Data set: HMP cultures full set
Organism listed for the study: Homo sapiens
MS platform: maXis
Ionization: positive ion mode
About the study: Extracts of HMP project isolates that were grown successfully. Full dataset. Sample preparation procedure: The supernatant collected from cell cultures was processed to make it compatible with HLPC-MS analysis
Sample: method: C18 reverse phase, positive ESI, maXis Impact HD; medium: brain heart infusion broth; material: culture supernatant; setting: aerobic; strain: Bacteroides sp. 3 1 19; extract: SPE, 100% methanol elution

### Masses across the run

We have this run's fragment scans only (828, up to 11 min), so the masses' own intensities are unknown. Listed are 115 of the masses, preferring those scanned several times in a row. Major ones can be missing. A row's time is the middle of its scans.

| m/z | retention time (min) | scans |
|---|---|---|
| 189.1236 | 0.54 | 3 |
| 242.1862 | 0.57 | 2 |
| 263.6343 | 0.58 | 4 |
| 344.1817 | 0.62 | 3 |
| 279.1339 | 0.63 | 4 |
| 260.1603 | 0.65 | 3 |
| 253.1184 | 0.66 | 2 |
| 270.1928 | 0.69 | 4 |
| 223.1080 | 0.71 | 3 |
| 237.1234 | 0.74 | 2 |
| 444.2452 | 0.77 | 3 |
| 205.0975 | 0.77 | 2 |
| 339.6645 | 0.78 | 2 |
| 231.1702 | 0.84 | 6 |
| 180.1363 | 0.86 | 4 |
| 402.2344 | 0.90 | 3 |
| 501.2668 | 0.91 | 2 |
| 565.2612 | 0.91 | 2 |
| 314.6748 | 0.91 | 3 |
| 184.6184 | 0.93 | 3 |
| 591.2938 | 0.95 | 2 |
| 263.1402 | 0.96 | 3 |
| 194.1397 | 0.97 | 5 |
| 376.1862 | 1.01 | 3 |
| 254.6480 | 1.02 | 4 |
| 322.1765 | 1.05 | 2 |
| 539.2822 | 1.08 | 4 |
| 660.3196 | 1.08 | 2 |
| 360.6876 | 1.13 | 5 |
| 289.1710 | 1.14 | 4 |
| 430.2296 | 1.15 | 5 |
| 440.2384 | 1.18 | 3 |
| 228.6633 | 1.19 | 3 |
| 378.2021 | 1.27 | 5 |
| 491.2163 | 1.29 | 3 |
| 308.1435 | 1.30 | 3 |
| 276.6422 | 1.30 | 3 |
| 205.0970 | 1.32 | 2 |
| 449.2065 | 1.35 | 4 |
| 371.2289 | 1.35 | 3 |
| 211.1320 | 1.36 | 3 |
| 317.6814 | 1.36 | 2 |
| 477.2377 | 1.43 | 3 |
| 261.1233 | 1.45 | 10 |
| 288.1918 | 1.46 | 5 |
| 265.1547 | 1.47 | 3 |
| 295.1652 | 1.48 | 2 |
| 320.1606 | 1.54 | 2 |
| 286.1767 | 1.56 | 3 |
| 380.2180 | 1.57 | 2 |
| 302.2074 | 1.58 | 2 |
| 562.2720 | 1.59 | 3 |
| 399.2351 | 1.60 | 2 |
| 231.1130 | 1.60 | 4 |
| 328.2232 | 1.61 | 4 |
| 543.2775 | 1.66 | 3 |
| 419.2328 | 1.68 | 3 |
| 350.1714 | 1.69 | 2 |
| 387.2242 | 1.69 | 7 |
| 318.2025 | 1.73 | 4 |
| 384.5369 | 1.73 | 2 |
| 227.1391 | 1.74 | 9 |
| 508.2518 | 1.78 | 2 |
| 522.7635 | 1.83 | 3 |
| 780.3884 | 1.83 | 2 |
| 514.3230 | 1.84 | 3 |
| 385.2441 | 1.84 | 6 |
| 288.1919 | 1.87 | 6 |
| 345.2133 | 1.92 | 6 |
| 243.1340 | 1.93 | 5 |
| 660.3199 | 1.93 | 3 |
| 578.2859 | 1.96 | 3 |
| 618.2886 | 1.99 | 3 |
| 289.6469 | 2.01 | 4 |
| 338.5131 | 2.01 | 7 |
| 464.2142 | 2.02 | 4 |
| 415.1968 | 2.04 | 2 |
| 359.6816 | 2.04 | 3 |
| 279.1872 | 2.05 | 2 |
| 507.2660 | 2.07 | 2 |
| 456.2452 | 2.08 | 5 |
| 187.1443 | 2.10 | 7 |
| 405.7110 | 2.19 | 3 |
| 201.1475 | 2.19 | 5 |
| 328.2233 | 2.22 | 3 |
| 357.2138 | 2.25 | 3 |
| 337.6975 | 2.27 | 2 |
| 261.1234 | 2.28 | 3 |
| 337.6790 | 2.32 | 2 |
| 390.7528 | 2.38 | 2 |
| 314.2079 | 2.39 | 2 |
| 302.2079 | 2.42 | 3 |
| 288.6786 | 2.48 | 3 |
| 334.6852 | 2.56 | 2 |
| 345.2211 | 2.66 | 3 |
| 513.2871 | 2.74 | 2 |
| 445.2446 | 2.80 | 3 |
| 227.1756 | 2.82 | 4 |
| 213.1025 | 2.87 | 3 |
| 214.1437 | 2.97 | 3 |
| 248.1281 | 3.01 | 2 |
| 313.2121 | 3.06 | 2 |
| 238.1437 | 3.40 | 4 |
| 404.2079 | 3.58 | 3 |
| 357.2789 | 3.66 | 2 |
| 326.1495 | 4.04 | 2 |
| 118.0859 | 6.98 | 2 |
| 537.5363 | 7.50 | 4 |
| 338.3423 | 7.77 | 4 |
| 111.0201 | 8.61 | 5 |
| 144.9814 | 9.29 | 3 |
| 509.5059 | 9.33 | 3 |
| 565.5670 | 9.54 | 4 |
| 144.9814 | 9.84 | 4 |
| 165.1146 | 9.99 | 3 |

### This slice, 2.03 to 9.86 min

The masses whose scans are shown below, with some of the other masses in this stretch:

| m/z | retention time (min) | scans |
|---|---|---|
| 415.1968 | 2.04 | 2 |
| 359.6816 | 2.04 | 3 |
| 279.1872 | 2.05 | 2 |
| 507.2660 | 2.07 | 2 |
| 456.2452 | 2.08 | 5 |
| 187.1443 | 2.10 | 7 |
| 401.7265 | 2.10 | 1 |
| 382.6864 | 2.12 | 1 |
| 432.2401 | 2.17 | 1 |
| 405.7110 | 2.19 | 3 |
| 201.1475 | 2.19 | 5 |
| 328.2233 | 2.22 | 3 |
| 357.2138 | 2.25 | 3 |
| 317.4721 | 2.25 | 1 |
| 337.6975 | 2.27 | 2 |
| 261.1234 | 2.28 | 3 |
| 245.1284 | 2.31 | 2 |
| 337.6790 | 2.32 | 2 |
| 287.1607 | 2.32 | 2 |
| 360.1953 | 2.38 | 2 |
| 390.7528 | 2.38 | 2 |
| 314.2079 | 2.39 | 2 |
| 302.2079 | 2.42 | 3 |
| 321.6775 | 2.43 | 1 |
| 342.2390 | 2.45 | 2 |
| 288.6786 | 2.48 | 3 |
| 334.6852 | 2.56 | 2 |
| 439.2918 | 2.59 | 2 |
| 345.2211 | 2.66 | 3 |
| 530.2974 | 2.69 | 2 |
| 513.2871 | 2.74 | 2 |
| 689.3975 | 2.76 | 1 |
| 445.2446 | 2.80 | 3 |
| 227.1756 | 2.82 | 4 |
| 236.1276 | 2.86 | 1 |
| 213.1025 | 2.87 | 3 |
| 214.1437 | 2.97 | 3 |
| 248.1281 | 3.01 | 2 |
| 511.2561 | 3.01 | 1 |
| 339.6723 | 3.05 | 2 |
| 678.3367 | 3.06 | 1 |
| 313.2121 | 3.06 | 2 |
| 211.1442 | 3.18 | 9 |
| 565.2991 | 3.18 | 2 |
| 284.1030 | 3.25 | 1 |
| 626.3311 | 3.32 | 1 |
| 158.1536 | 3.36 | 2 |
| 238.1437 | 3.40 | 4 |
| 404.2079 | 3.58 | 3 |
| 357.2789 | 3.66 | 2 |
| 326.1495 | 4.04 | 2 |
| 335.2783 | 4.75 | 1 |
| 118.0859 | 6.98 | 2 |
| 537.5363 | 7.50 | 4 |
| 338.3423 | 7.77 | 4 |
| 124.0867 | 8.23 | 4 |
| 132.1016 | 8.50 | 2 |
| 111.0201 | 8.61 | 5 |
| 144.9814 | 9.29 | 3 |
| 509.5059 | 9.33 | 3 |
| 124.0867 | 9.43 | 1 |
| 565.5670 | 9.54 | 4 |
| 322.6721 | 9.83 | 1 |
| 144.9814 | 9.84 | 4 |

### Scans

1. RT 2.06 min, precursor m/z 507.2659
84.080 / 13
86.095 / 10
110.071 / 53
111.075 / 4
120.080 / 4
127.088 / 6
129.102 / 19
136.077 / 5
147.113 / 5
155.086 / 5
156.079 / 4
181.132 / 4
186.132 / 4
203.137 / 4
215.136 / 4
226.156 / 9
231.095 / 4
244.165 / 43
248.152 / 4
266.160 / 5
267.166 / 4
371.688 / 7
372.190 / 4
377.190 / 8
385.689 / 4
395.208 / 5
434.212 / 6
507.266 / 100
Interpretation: Low-mass fragments fit 155.086 C12H11+, 136.077 C8H10NO+, 86.095 C5H12N+, 84.080 C5H10N+. Commonly read as 86.095 (leucine or isoleucine immonium), 84.080 (lysine or pipecolate immonium), though other structures fit.

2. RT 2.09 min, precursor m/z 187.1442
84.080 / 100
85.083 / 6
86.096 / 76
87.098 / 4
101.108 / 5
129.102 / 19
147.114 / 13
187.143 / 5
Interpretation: Likely formula C9H18N2O2 ([M+H]+, ion C9H19N2O2+).
Fragment ions: 84.080 = C5H10N+ | 86.096 = C5H12N+ | 101.108 = C5H13N2+ | 187.143 = C9H19N2O2+ precursor

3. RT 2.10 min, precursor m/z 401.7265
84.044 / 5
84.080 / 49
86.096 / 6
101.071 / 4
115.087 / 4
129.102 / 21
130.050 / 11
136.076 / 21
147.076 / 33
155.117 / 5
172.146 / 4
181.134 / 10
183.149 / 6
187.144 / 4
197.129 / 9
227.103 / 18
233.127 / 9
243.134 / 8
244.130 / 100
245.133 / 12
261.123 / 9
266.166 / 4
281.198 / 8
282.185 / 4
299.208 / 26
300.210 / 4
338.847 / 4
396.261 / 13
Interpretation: Low-mass fragments fit 130.050 C5H8NO3+, 86.096 C5H12N+, 84.080 C5H10N+, 84.044 C4H6NO+. Commonly read as 84.080 (lysine or pipecolate immonium), though other structures fit.

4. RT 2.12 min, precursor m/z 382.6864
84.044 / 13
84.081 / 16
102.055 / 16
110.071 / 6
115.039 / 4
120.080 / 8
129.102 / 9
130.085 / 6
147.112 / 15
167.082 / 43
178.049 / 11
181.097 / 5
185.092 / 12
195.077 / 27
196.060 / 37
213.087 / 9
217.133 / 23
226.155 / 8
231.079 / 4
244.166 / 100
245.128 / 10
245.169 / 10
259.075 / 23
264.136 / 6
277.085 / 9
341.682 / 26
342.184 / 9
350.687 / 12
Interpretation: Low-mass fragments fit 102.055 C4H8NO2+, 84.081 C5H10N+, 84.044 C4H6NO+. Commonly read as 84.081 (lysine or pipecolate immonium), though other structures fit.

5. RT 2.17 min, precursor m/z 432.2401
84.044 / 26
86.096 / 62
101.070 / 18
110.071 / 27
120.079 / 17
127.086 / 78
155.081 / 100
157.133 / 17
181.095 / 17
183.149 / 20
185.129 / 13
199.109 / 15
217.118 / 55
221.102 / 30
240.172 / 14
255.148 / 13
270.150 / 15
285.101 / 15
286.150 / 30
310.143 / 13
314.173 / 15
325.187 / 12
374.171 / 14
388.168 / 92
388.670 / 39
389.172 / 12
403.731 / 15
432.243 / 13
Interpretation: Low-mass fragments fit 101.070 C4H9N2O+, 86.096 C5H12N+, 84.044 C4H6NO+. Commonly read as 86.096 (leucine or isoleucine immonium), 84.044 (glutamate or glutamine fragment), though other structures fit.

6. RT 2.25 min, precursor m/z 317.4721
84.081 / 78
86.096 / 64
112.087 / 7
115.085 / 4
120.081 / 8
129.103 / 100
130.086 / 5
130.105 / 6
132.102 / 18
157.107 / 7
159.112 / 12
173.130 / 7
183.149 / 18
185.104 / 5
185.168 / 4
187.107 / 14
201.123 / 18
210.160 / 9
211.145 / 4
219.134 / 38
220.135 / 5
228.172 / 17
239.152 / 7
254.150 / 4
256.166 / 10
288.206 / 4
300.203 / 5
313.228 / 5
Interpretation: Low-mass fragments fit 86.096 C5H12N+, 84.081 C5H10N+. Commonly read as 86.096 (leucine or isoleucine immonium), 84.081 (lysine or pipecolate immonium), though other structures fit.

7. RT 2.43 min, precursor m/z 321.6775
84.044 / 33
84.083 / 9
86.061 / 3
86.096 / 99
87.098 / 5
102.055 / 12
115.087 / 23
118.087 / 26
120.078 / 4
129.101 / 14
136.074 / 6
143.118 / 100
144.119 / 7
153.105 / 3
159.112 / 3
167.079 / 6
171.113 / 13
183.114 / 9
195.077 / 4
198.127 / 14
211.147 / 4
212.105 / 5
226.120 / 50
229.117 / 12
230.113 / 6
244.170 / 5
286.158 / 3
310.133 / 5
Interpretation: Low-mass fragments fit 118.087 C5H12NO2+, 115.087 C5H11N2O+, 102.055 C4H8NO2+, 86.096 C5H12N+, 84.044 C4H6NO+. Commonly read as 86.096 (leucine or isoleucine immonium), 84.044 (glutamate or glutamine fragment), though other structures fit.

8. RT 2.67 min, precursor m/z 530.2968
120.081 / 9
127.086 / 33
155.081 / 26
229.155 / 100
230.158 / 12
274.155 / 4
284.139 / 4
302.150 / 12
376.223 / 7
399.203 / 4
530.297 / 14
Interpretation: Likely formula C27H39N5O6 ([M+H]+, ion C27H40N5O6+).
Candidates for C27H39N5O6 [M+H]+, with the chance of each: CCC(C)C(NC(=O)C1CCCN1C(=O)C(Cc1ccccc1)NC(=O)C1CCCN1C(=O)CN)C(=O)O: 0.49 | CC(C)CC(NC(=O)C1CCCN1C(=O)C(Cc1ccccc1)NC(=O)C1CCCN1C(=O)CN)C(=O)O: 0.21 | not listed: 0.30
Fragment ions: 127.086 = C6H11N2O+ | 155.081 = C7H11N2O2+ | 229.155 = C11H21N2O3+ | 302.150 = C16H20N3O3+ | 376.223 = C20H30N3O4+ | 530.297 = C27H40N5O6+ precursor

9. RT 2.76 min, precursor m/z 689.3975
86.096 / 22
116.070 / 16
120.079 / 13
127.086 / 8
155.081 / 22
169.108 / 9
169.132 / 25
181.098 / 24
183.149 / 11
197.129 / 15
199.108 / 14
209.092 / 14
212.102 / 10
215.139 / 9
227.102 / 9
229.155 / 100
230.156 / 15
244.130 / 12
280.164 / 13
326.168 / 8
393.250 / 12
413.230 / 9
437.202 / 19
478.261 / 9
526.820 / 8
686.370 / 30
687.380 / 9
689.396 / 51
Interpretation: Low-mass fragments fit 116.070 C5H10NO2+, 86.096 C5H12N+. Commonly read as 86.096 (leucine or isoleucine immonium), though other structures fit.

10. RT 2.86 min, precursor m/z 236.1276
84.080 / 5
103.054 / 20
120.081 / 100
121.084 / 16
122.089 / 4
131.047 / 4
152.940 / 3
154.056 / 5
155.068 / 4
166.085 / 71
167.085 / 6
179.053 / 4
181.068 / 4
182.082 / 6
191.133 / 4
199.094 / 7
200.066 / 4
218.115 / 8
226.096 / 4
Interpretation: [M+H]+ of C13H17NO3; a weak lead is Phe-C4:0, CCCC(=O)NC(Cc1ccccc1)C(=O)O or something close to it. This scan alone may not settle the call.
Candidates for C13H17NO3 [M+H]+, with the chance of each: Phe-C4:0, CCCC(=O)NC(Cc1ccccc1)C(=O)O: 0.38 | 2-(2-methylpropanoylamino)-3-phenylpropanoic acid, CC(C)C(=O)NC(Cc1ccccc1)C(=O)O: 0.07 | not listed: 0.55
Fragment ions: 84.080 = C5H10N+ | 103.054 = C8H7+ | 166.085 = C9H12NO2+ | 182.082 = C9H12NO3+

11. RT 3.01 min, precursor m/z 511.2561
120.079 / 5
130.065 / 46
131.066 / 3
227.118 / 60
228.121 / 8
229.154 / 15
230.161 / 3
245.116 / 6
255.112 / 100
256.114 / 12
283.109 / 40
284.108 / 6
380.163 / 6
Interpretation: Likely formula C27H34N4O6 ([M+H]+, ion C27H35N4O6+).
Fragment ions: 130.065 = C9H8N+ | 227.118 = C14H15N2O+ | 229.154 = C11H21N2O3+ | 245.116 = C15H17O3+ | 255.112 = C15H15N2O2+ | 283.109 = C16H15N2O3+ | 380.163 = C26H22NO2+

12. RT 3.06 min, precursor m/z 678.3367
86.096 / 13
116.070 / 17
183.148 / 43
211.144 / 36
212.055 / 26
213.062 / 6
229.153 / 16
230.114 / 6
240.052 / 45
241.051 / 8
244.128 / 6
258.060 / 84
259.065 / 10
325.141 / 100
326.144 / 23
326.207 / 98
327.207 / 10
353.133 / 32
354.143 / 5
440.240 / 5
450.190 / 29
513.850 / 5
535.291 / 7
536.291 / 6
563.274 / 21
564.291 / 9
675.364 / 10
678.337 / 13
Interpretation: Low-mass fragments fit 116.070 C5H10NO2+, 86.096 C5H12N+.

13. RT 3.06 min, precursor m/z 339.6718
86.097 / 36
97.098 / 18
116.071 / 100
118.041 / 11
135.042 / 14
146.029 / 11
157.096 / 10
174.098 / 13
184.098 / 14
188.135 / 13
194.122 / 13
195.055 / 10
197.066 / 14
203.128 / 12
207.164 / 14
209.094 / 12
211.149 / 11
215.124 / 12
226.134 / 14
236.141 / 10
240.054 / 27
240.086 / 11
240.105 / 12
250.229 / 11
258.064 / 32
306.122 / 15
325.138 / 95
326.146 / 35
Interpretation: Low-mass fragments fit 116.071 C5H10NO2+, 86.097 C5H12N+. Commonly read as 86.097 (leucine or isoleucine immonium), though other structures fit.

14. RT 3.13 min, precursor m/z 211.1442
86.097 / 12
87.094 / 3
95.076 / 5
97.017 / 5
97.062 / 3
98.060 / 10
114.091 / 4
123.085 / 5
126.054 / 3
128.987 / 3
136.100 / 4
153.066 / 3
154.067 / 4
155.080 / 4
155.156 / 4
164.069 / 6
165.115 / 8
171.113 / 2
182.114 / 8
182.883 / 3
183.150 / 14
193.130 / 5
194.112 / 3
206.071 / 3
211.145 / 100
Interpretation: [M+H]+ of C11H18N2O2; a weak lead is Cyclo(proline-leucine), CC(C)CC1NC(=O)C2CCCN2C1=O or something close to it. Likely class: Carboxylic acids and derivatives.
Candidates for C11H18N2O2 [M+H]+, with the chance of each: Cyclo(proline-leucine), CC(C)CC1NC(=O)C2CCCN2C1=O: 0.39 | CCCCC1NC(=O)C2CCCN2C1=O: 0.05 | not listed: 0.56
Fragment ions: 86.097 = C5H12N+ | 97.017 = C4H3NO2+• | 98.060 = C5H8NO+ | 114.091 = C6H12NO+ | 126.054 = C6H8NO2+ | 136.100 = C8H12N2+• | 153.066 = C7H9N2O2+ | 165.115 = C10H15NO+• | 171.113 = C8H15N2O2+ | 183.150 = C10H19N2O+ | 211.145 = C11H19N2O2+ precursor

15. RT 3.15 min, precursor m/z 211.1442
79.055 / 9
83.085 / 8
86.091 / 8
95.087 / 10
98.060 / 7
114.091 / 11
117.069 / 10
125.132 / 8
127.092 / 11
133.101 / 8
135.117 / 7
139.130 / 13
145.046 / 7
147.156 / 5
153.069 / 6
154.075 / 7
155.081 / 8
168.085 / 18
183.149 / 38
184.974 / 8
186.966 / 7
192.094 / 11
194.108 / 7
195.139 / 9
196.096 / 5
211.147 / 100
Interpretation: Precursor loses CO to 183.149, C4H8 to 155.081. Low-mass fragments fit 135.117 C10H15+, 133.101 C10H13+, 125.132 C9H17+, 83.085 C6H11+, 79.055 C6H7+.

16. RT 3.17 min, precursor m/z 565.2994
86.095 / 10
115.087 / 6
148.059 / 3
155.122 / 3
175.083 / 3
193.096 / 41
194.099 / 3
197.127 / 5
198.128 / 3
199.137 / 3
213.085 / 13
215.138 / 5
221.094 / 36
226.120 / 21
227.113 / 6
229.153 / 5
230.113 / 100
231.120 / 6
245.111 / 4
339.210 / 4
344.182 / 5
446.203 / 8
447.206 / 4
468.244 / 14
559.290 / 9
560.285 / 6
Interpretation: Low-mass fragments fit 115.087 C5H11N2O+, 86.095 C5H12N+.

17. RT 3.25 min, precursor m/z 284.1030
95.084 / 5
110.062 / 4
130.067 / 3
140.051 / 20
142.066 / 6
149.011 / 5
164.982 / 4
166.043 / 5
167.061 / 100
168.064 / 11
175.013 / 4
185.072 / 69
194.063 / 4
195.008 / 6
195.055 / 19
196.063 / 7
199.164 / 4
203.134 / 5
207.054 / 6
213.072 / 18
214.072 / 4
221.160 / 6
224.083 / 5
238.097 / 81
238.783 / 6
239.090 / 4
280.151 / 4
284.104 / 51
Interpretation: Tentatively 2-(9H-pyrido[3,4-b]indole-3-carbonylamino)propanoic acid, CC(NC(=O)c1cc2c(cn1)[nH]c1ccccc12)C(=O)O (C15H13N3O3, [M+H]+).
Candidates for C15H13N3O3 [M+H]+, with the chance of each: 2-(9H-pyrido[3,4-b]indole-3-carbonylamino)propanoic acid, CC(NC(=O)c1cc2c(cn1)[nH]c1ccccc12)C(=O)O: 0.60 | CC(NC(=O)c1nccc2c1[nH]c1ccccc12)C(=O)O (in silico): 0.05 | not listed: 0.35
Fragment ions: 142.066 = C10H8N+ | 167.061 = C11H7N2+ | 185.072 = C11H9N2O+ | 195.055 = C12H7N2O+ | 207.054 = C13H7N2O+ | 238.097 = C14H12N3O+ | 284.104 = C15H14N3O3+ precursor

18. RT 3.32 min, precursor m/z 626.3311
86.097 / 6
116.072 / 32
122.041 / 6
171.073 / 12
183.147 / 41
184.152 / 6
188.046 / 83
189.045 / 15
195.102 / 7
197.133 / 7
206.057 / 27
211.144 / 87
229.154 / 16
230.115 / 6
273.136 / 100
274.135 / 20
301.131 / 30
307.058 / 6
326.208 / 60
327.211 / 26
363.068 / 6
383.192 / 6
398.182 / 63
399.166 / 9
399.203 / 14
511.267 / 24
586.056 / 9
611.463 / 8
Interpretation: Likely formula C31H43N7O7 ([M+H]+, ion C31H44N7O7+).
Fragment ions: 86.097 = C5H12N+ | 188.046 = C9H6N3O2+ | 195.102 = C11H15O3+ | 197.133 = C15H17+ | 211.144 = C11H19N2O2+ | 229.154 = C11H21N2O3+ | 363.068 = C13H11N6O7+ | 383.192 = C17H27N4O6+ | 398.182 = C20H24N5O4+ | 399.166 = C20H23N4O5+

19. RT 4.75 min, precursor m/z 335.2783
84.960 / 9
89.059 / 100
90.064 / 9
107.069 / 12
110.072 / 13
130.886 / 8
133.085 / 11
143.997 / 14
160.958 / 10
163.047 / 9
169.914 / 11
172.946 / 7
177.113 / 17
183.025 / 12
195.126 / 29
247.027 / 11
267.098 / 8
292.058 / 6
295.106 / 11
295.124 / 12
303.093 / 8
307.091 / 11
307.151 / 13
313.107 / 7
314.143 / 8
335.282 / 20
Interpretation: Tentative composition C18H39O5+.
Candidates for C18H38O5 [M+H]+, with the chance of each: 2-[2-[2-(2-decoxyethoxy)ethoxy]ethoxy]ethanol, CCCCCCCCCCOCCOCCOCCOCCO: 0.38 | not listed: 0.62
Fragment ions: 107.069 = C4H11O3+ | 335.282 = C18H39O5+ precursor

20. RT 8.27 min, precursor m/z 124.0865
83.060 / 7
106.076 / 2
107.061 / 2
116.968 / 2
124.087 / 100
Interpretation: Composition C6H10N3+; not identified further.
Fragment ions: 83.060 = C4H7N2+ | 107.061 = C6H7N2+ | 124.087 = C6H10N3+ precursor

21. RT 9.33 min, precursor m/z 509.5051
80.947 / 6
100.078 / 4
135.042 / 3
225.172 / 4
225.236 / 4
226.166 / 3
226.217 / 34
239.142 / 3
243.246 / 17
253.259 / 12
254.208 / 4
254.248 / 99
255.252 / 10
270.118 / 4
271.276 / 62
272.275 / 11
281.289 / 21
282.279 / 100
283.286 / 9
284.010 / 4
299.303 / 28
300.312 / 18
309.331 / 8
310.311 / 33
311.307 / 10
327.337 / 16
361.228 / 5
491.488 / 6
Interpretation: Likely formula C32H64N2O2 ([M+H]+, ion C32H65N2O2+). Likely class: Fatty Acyls.
Candidates for C32H64N2O2 [M+H]+, with the chance of each: N-[2-(tetradecanoylamino)ethyl]hexadecanamide, CCCCCCCCCCCCCCCC(=O)NCCNC(=O)CCCCCCCCCCCCC: 0.50 | not listed: 0.50
Fragment ions: 226.217 = C14H28NO+ | 254.248 = C16H32NO+ | 282.279 = C18H36NO+ | 299.303 = C18H39N2O+ | 310.311 = C20H40NO+ | 311.307 = C19H39N2O+ | 327.337 = C20H43N2O+

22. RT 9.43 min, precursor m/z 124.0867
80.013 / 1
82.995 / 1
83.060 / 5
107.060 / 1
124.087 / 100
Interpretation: Composition C6H10N3+; not identified further.
Fragment ions: 83.060 = C4H7N2+ | 107.060 = C6H7N2+ | 124.087 = C6H10N3+ precursor

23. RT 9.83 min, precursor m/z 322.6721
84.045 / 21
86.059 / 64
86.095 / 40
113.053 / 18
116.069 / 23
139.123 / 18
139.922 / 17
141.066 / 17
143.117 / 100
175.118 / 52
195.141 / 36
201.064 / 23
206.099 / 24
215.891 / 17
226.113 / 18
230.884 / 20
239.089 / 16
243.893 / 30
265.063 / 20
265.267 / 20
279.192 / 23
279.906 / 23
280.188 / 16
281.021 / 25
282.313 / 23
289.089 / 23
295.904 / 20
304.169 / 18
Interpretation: Low-mass fragments fit 116.069 C5H10NO2+, 86.095 C5H12N+, 86.059 C4H8NO+, 84.045 C4H6NO+. Commonly read as 86.095 (leucine or isoleucine immonium), 84.045 (glutamate or glutamine fragment), though other structures fit.

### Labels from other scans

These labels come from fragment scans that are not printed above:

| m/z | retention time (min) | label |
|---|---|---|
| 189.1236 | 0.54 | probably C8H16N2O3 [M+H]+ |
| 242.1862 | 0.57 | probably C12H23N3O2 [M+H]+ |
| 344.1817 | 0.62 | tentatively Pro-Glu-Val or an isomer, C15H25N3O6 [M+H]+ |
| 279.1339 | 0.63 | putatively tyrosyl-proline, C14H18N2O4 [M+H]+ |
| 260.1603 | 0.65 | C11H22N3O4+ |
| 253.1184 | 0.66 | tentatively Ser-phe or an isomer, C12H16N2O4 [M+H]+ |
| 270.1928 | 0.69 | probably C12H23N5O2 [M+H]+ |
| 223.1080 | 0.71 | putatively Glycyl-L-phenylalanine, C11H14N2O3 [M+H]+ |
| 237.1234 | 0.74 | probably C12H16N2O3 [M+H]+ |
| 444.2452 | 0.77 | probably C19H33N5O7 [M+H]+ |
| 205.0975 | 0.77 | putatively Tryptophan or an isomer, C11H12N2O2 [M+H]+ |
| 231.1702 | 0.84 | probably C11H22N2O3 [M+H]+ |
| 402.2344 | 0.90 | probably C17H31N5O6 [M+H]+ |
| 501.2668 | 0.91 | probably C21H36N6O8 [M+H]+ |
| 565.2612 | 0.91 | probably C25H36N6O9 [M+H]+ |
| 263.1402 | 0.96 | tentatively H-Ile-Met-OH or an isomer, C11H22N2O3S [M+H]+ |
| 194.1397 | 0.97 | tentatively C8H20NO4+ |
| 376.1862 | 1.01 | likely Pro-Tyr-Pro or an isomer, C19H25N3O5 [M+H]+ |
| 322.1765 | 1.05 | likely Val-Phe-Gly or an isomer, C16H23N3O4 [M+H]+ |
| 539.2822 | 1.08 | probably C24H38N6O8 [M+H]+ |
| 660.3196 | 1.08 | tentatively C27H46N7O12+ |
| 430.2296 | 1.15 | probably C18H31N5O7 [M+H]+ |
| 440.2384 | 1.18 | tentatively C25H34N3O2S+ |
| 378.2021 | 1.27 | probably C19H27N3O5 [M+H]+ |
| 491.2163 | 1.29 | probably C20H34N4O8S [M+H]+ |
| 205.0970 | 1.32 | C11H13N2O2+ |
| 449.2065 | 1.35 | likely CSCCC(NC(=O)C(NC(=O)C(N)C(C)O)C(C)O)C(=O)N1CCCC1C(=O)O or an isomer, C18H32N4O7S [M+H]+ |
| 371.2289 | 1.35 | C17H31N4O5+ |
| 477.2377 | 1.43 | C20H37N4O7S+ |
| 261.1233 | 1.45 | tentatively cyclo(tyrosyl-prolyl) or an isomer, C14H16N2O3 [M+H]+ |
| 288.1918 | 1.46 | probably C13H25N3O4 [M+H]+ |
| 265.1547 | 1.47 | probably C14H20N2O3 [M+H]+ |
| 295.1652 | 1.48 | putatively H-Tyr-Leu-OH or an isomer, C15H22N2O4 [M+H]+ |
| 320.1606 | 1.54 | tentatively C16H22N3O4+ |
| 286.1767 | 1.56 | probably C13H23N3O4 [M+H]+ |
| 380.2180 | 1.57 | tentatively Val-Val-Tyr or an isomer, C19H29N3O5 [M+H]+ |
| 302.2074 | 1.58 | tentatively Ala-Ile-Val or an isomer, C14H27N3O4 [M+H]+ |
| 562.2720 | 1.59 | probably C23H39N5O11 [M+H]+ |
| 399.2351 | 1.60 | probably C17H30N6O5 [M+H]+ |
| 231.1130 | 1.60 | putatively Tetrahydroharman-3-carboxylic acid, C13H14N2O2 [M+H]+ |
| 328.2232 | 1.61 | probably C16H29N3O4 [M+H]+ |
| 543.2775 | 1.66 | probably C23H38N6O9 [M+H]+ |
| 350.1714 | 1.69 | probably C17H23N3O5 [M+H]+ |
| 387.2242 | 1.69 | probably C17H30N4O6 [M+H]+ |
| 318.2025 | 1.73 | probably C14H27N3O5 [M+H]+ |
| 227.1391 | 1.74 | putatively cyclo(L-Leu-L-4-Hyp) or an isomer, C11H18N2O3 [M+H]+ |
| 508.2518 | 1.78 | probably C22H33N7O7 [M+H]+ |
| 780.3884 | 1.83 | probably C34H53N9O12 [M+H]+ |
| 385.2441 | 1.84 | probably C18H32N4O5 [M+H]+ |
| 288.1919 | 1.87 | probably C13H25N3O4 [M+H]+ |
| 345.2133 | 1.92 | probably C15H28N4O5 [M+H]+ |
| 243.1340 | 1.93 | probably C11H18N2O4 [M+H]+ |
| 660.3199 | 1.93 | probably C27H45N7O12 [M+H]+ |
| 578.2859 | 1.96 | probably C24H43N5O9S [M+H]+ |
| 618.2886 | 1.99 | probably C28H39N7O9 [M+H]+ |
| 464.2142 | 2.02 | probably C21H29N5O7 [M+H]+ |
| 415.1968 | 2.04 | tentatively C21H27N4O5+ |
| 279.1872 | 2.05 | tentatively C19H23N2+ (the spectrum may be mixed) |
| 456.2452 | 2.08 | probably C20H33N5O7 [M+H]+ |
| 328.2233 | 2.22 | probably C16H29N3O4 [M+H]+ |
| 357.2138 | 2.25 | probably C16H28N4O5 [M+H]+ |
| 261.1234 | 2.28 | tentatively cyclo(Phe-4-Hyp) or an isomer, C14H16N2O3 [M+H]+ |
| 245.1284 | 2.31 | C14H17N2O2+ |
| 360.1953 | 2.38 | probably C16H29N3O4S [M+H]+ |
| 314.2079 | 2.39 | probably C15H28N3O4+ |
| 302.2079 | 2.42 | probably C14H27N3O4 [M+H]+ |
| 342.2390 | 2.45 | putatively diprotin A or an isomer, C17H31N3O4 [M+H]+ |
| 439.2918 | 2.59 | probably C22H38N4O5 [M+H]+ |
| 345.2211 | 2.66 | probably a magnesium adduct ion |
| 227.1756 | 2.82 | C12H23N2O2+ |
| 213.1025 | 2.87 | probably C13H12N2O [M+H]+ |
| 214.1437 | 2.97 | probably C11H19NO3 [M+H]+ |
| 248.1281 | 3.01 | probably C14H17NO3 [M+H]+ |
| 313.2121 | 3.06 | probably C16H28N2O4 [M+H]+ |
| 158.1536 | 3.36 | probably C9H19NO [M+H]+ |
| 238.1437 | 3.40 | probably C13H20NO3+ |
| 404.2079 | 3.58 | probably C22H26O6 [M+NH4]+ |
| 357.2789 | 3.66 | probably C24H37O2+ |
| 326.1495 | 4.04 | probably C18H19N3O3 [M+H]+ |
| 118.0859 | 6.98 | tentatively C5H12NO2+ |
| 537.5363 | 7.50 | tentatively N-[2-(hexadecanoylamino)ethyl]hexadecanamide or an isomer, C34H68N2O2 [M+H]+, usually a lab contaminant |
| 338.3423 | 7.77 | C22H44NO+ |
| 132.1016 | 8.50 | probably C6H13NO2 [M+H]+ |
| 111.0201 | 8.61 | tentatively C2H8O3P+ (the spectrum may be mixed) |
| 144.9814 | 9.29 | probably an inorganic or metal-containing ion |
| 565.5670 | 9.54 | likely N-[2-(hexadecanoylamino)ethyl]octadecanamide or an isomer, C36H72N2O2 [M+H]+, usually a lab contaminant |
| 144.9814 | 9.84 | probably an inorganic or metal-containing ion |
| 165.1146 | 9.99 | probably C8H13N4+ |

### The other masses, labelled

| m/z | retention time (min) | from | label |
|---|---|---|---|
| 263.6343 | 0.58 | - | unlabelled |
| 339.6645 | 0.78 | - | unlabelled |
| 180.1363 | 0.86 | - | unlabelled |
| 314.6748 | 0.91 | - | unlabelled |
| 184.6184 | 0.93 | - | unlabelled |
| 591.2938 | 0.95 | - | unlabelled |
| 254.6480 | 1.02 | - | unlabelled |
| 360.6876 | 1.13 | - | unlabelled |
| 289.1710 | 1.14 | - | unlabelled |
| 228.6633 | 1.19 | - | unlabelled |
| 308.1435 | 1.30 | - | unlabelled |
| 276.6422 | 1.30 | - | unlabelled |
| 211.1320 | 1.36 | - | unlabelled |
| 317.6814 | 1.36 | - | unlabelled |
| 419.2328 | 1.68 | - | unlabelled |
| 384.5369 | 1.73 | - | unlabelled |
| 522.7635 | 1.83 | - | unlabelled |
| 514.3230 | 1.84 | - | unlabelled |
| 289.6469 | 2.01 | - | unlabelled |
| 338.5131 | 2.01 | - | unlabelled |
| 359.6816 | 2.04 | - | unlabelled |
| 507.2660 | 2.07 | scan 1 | unlabelled |
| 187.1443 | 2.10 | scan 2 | probably C9H18N2O2 [M+H]+ |
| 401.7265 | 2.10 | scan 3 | unlabelled |
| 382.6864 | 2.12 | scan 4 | unlabelled |
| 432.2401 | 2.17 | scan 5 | unlabelled |
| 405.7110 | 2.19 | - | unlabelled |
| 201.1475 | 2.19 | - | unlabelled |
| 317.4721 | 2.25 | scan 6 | unlabelled |
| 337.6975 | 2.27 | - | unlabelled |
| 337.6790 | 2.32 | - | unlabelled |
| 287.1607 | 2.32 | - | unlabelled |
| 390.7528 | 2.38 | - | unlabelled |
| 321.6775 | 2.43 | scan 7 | unlabelled |
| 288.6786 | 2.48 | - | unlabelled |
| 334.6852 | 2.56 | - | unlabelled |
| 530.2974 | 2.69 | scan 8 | probably C27H39N5O6 [M+H]+ |
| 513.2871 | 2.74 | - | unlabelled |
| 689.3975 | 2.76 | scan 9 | unlabelled |
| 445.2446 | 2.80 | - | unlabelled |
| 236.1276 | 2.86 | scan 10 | tentatively Phe-C4:0 or an isomer, C13H17NO3 [M+H]+ |
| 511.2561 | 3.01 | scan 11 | probably C27H34N4O6 [M+H]+ |
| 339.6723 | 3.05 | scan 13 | unlabelled |
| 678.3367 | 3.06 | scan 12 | unlabelled |
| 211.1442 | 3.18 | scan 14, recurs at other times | tentatively Cyclo(proline-leucine) or an isomer, C11H18N2O2 [M+H]+ (perhaps background, or a peak's tail) |
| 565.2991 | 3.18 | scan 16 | unlabelled |
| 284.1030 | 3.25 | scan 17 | tentatively 2-(9H-pyrido[3,4-b]indole-3-carbonylamino)propanoic acid, C15H13N3O3 [M+H]+ |
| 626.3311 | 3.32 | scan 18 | probably C31H43N7O7 [M+H]+ |
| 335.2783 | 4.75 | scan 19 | tentatively C18H39O5+ |
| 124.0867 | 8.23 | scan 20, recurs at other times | C6H10N3+ (perhaps background, or a peak's tail) |
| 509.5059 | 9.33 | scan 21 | probably C32H64N2O2 [M+H]+ |
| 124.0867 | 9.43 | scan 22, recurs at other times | C6H10N3+ (perhaps background, or a peak's tail) |
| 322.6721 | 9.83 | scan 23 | unlabelled |